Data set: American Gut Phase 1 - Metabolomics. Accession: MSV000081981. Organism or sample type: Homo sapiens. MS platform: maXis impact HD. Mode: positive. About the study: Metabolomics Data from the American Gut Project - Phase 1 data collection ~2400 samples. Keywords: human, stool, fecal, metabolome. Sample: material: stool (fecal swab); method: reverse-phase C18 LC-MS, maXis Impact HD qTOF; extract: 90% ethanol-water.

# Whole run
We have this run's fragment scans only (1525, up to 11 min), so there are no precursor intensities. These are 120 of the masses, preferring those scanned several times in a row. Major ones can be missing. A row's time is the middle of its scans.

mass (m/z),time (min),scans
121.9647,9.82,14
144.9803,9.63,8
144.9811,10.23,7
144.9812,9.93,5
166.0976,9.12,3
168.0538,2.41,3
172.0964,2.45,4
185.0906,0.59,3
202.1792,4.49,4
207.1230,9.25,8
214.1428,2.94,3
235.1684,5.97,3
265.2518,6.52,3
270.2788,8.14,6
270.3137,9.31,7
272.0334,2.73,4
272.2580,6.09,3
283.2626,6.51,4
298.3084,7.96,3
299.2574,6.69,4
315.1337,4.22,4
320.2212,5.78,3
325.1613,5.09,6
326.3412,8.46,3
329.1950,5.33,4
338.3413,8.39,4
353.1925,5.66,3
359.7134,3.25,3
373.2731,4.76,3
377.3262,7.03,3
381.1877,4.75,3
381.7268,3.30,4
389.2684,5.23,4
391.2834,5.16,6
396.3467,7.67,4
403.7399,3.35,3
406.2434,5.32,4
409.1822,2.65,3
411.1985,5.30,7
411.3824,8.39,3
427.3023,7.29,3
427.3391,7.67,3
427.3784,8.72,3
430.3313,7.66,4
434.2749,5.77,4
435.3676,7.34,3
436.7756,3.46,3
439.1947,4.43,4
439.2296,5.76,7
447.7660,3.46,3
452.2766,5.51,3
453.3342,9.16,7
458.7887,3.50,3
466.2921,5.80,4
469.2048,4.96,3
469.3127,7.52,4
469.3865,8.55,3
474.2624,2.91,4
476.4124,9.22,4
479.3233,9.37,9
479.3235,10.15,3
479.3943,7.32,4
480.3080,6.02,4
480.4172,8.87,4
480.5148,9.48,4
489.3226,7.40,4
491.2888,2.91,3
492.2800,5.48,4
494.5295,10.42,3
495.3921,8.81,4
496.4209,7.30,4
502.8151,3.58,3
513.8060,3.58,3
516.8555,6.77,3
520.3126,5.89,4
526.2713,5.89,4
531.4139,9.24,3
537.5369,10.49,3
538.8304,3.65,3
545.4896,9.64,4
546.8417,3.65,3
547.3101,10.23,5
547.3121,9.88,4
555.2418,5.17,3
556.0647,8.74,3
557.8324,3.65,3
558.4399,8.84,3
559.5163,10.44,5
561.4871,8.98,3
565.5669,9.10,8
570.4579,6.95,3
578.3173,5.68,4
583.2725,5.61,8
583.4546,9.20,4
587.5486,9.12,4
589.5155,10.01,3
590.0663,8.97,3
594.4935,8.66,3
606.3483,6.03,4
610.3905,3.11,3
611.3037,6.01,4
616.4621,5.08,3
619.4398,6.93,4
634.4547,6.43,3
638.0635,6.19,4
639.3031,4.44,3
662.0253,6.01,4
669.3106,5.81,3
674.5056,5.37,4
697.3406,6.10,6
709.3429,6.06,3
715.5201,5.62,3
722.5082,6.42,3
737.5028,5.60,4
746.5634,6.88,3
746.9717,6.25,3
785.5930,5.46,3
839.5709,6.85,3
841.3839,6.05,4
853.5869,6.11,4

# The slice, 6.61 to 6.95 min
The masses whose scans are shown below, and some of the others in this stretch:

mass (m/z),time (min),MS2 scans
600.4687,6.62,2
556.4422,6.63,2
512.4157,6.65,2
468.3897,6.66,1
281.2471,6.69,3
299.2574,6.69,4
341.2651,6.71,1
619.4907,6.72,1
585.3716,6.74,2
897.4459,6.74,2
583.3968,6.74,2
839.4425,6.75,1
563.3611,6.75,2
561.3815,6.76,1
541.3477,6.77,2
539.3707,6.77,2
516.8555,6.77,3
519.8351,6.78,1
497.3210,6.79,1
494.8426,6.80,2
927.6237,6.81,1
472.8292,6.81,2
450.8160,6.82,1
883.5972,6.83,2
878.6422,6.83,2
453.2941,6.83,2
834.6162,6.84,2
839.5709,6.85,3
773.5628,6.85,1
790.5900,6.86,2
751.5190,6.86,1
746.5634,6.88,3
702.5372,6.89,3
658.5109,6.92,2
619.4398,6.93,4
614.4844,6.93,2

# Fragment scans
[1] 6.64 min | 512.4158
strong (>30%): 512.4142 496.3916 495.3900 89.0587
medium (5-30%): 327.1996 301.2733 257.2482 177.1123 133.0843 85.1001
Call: Ion formula probably C26H58NO8+. This scan alone may not settle the call.

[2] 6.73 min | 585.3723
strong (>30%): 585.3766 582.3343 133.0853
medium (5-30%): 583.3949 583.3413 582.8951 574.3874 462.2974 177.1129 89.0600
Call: Small ions: 89.0600 C4H9O2+. Often a marker: 89.0600 (polyethylene glycol unit); isomers are possible.

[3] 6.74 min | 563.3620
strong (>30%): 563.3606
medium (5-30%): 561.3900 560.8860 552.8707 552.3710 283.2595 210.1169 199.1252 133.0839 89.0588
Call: Small ions: 89.0588 C4H9O2+. Often a marker: 89.0588 (polyethylene glycol unit); isomers are possible.

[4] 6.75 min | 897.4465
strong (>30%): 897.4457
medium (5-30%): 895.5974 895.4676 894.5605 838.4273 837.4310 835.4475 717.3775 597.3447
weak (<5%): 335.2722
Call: Ion formula probably C43H70NaO18+. This scan alone may not settle the call.

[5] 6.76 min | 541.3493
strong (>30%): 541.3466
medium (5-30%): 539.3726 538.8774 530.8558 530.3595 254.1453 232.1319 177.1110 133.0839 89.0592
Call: Small ions: 89.0592 C4H9O2+. Often a marker: 89.0592 (polyethylene glycol unit); isomers are possible.

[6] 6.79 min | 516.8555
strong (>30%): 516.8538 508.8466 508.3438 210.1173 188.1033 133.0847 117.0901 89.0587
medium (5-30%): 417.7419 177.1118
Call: Small ions: 89.0587 C4H9O2+. Often a marker: 89.0587 (polyethylene glycol unit); isomers are possible.

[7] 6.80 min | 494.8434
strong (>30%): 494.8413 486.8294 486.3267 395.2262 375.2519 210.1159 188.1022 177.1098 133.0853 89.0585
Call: Small ions: 89.0585 C4H9O2+. Often a marker: 89.0585 (polyethylene glycol unit); isomers are possible.

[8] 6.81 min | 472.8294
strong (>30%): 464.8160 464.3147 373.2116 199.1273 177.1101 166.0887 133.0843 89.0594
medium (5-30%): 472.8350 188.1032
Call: Small ions: 89.0594 C4H9O2+. Often a marker: 89.0594 (polyethylene glycol unit); isomers are possible.

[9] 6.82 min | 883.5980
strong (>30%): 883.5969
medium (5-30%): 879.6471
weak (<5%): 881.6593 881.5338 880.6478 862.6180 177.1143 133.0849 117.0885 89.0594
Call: Ion formula probably C43H88NaO16+. Another ion of the same compound would help confirm this.

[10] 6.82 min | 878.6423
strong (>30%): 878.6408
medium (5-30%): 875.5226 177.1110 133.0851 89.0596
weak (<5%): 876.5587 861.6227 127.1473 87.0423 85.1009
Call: Ion formula probably C43H92NO16+. Confidence 0.67.
Chance of each structure for C43H88O16 [M+NH4]+: CCCCCCCCCCCCCOCCOCCOCCOCCOCCOCCOCCOCCOCCOCCOCCOCCOCCOCCOCCO, p=0.31 | something else, p=0.69
Fragment ions: 85.1009 C6H13+ | 89.0596 C4H9O2+ | 127.1473 C9H19+ | 133.0851 C6H13O3+ | 878.6408 precursor

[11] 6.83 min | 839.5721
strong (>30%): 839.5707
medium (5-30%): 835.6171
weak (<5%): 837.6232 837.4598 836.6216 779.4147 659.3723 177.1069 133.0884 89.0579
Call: Ion formula probably C41H84NaO15+. Another ion of the same compound would help confirm this.

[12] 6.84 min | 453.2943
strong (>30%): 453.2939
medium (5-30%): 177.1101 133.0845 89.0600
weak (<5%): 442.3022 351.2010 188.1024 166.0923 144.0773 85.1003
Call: Small ions: 89.0600 C4H9O2+, 85.1003 C6H13+. Often a marker: 89.0600 (polyethylene glycol unit); isomers are possible.

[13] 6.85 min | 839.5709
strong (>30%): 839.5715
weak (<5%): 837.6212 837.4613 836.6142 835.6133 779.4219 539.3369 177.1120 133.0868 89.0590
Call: Ion formula probably C41H84NaO15+. Another ion of the same compound would help confirm this.

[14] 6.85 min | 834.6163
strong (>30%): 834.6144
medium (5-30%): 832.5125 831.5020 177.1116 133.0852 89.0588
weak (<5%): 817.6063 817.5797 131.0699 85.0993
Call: Ion formula probably C41H88NO15+. Confidence 0.68.
Chance of each structure for C41H84O15 [M+NH4]+: CCCCCCCCCCCCCOCCOCCOCCOCCOCCOCCOCCOCCOCCOCCOCCOCCOCCOCCO, p=0.32 | CC(C)CCCCCCCCCCOCCOCCOCCOCCOCCOCCOCCOCCOCCOCCOCCOCCOCCOCCO, p=0.05 | something else, p=0.63
Fragment ions: 89.0588 C4H9O2+ | 131.0699 C6H11O3+ | 133.0852 C6H13O3+ | 817.5797 C41H85O15+ (loss of NH3) | 834.6144 precursor

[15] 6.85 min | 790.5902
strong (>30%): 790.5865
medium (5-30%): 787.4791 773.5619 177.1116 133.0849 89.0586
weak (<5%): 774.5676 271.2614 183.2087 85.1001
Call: C39H84NO14+; most likely C39H80O14 as [M+NH4]+. No structure assigned. Confidence 0.88. Class: Organooxygen compounds.
Chance of each structure for C39H80O14 [M+NH4]+: CCCCCCCCCCCCCOCCOCCOCCOCCOCCOCCOCCOCCOCCOCCOCCOCCOCCO, p=0.37 | CC(C)CCCCCCCCCCOCCOCCOCCOCCOCCOCCOCCOCCOCCOCCOCCOCCOCCO, p=0.06 | something else, p=0.57
Fragment ions: 85.1001 C6H13+ | 89.0586 C4H9O2+ | 133.0849 C6H13O3+ | 183.2087 C13H27+ | 271.2614 C17H35O2+ | 773.5619 C39H81O14+ (loss of NH3) | 790.5865 precursor

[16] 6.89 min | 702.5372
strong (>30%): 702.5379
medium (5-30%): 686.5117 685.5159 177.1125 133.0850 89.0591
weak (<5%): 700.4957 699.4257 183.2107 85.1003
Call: Small ions: 89.0591 C4H9O2+, 85.1003 C6H13+. Often a marker: 89.0591 (polyethylene glycol unit); isomers are possible.

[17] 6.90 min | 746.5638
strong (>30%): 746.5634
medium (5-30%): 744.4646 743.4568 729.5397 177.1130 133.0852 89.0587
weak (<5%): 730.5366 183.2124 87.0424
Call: The ion is C37H80NO13+. Confidence 0.93. Class: Organooxygen compounds. This scan alone may not settle the call.
Fragment ions: 89.0587 C4H9O2+ | 133.0852 C6H13O3+ | 746.5634 precursor

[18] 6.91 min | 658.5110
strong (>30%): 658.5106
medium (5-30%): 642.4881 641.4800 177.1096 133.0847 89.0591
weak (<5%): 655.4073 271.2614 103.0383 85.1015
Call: Tentatively C13-Alcohol-10-ethoxylate, CCCCCCCCCCCCCOCCOCCOCCOCCOCCOCCOCCOCCOCCOCCO or a related isomer (C33H68O11, [M+NH4]+). Confidence 0.52. Class: Organooxygen compounds.
Chance of each structure for C33H68O11 [M+NH4]+: C13-Alcohol-10-ethoxylate, CCCCCCCCCCCCCOCCOCCOCCOCCOCCOCCOCCOCCOCCOCCO, p=0.40 | CC(C)CCCCCCCCCCOCCOCCOCCOCCOCCOCCOCCOCCOCCOCCO, p=0.07 | something else, p=0.53
Fragment ions: 85.1015 C6H13+ | 89.0591 C4H9O2+ | 103.0383 C4H7O3+ | 133.0847 C6H13O3+ | 271.2614 C17H35O2+ | 641.4800 C33H69O11+ (loss of NH3) | 658.5106 precursor

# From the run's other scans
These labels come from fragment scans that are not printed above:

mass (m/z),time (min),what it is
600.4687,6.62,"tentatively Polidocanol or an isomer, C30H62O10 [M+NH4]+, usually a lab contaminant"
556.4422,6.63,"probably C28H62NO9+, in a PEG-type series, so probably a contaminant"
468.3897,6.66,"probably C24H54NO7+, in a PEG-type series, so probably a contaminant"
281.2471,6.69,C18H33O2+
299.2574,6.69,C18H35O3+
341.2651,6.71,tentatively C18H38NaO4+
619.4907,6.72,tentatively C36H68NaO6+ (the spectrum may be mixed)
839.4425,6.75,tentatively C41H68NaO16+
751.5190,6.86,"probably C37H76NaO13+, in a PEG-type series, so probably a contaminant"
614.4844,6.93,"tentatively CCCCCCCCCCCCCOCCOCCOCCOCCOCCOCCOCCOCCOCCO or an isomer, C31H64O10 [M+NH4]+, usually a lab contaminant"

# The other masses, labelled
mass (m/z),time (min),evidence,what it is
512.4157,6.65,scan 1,"tentatively C26H58NO8+, in a PEG-type series, so probably a contaminant"
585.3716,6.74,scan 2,unlabelled
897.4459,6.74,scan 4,tentatively C43H70NaO18+
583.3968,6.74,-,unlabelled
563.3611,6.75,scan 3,unlabelled
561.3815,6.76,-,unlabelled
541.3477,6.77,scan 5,unlabelled
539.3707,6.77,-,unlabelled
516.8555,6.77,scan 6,unlabelled
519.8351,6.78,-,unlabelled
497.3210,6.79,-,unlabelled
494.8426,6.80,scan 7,unlabelled
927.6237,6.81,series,"probably an ethoxylated polymer, in a series with steps of C2H4O"
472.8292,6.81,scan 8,unlabelled
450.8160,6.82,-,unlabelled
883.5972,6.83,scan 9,"tentatively C43H88NaO16+, in a PEG-type series, so probably a contaminant"
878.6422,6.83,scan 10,"tentatively C43H92NO16+, in a PEG-type series, so probably a contaminant"
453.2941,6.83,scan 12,unlabelled
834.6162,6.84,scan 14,"tentatively C41H88NO15+, in a PEG-type series, so probably a contaminant"
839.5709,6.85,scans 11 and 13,"tentatively C41H84NaO15+, in a PEG-type series, so probably a contaminant"
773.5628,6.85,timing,"probably [M+H]+ of the molecule that gives 790.5900 (C39H80O14), in a PEG-type series, so probably a contaminant"
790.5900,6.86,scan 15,"probably C39H80O14 [M+NH4]+, in a PEG-type series, so probably a contaminant"
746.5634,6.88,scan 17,"probably C37H80NO13+, in a PEG-type series, so probably a contaminant"
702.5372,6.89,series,"probably an ethoxylated polymer, in a series with steps of C2H4O"
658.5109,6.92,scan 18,"tentatively C13-Alcohol-10-ethoxylate or an isomer, C33H68O11 [M+NH4]+, usually a lab contaminant"
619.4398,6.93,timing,"probably [M+Na]+ of the molecule that gives 614.4844 (tentatively CCCCCCCCCCCCCOCCOCCOCCOCCOCCOCCOCCOCCOCCO or an isomer), usually a lab contaminant"

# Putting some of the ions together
- At 6.86 min, 2 masses probably come from one molecule, C39H80O14, in a PEG-type series, so probably a contaminant: 790.5900 [M+NH4]+ and 773.5628 [M+H]+.
- At 6.93 min, 2 masses probably come from one molecule, tentatively CCCCCCCCCCCCCOCCOCCOCCOCCOCCOCCOCCOCCOCCO or an isomer (C31H64O10), usually a lab contaminant: 614.4844 [M+NH4]+ and 619.4398 [M+Na]+.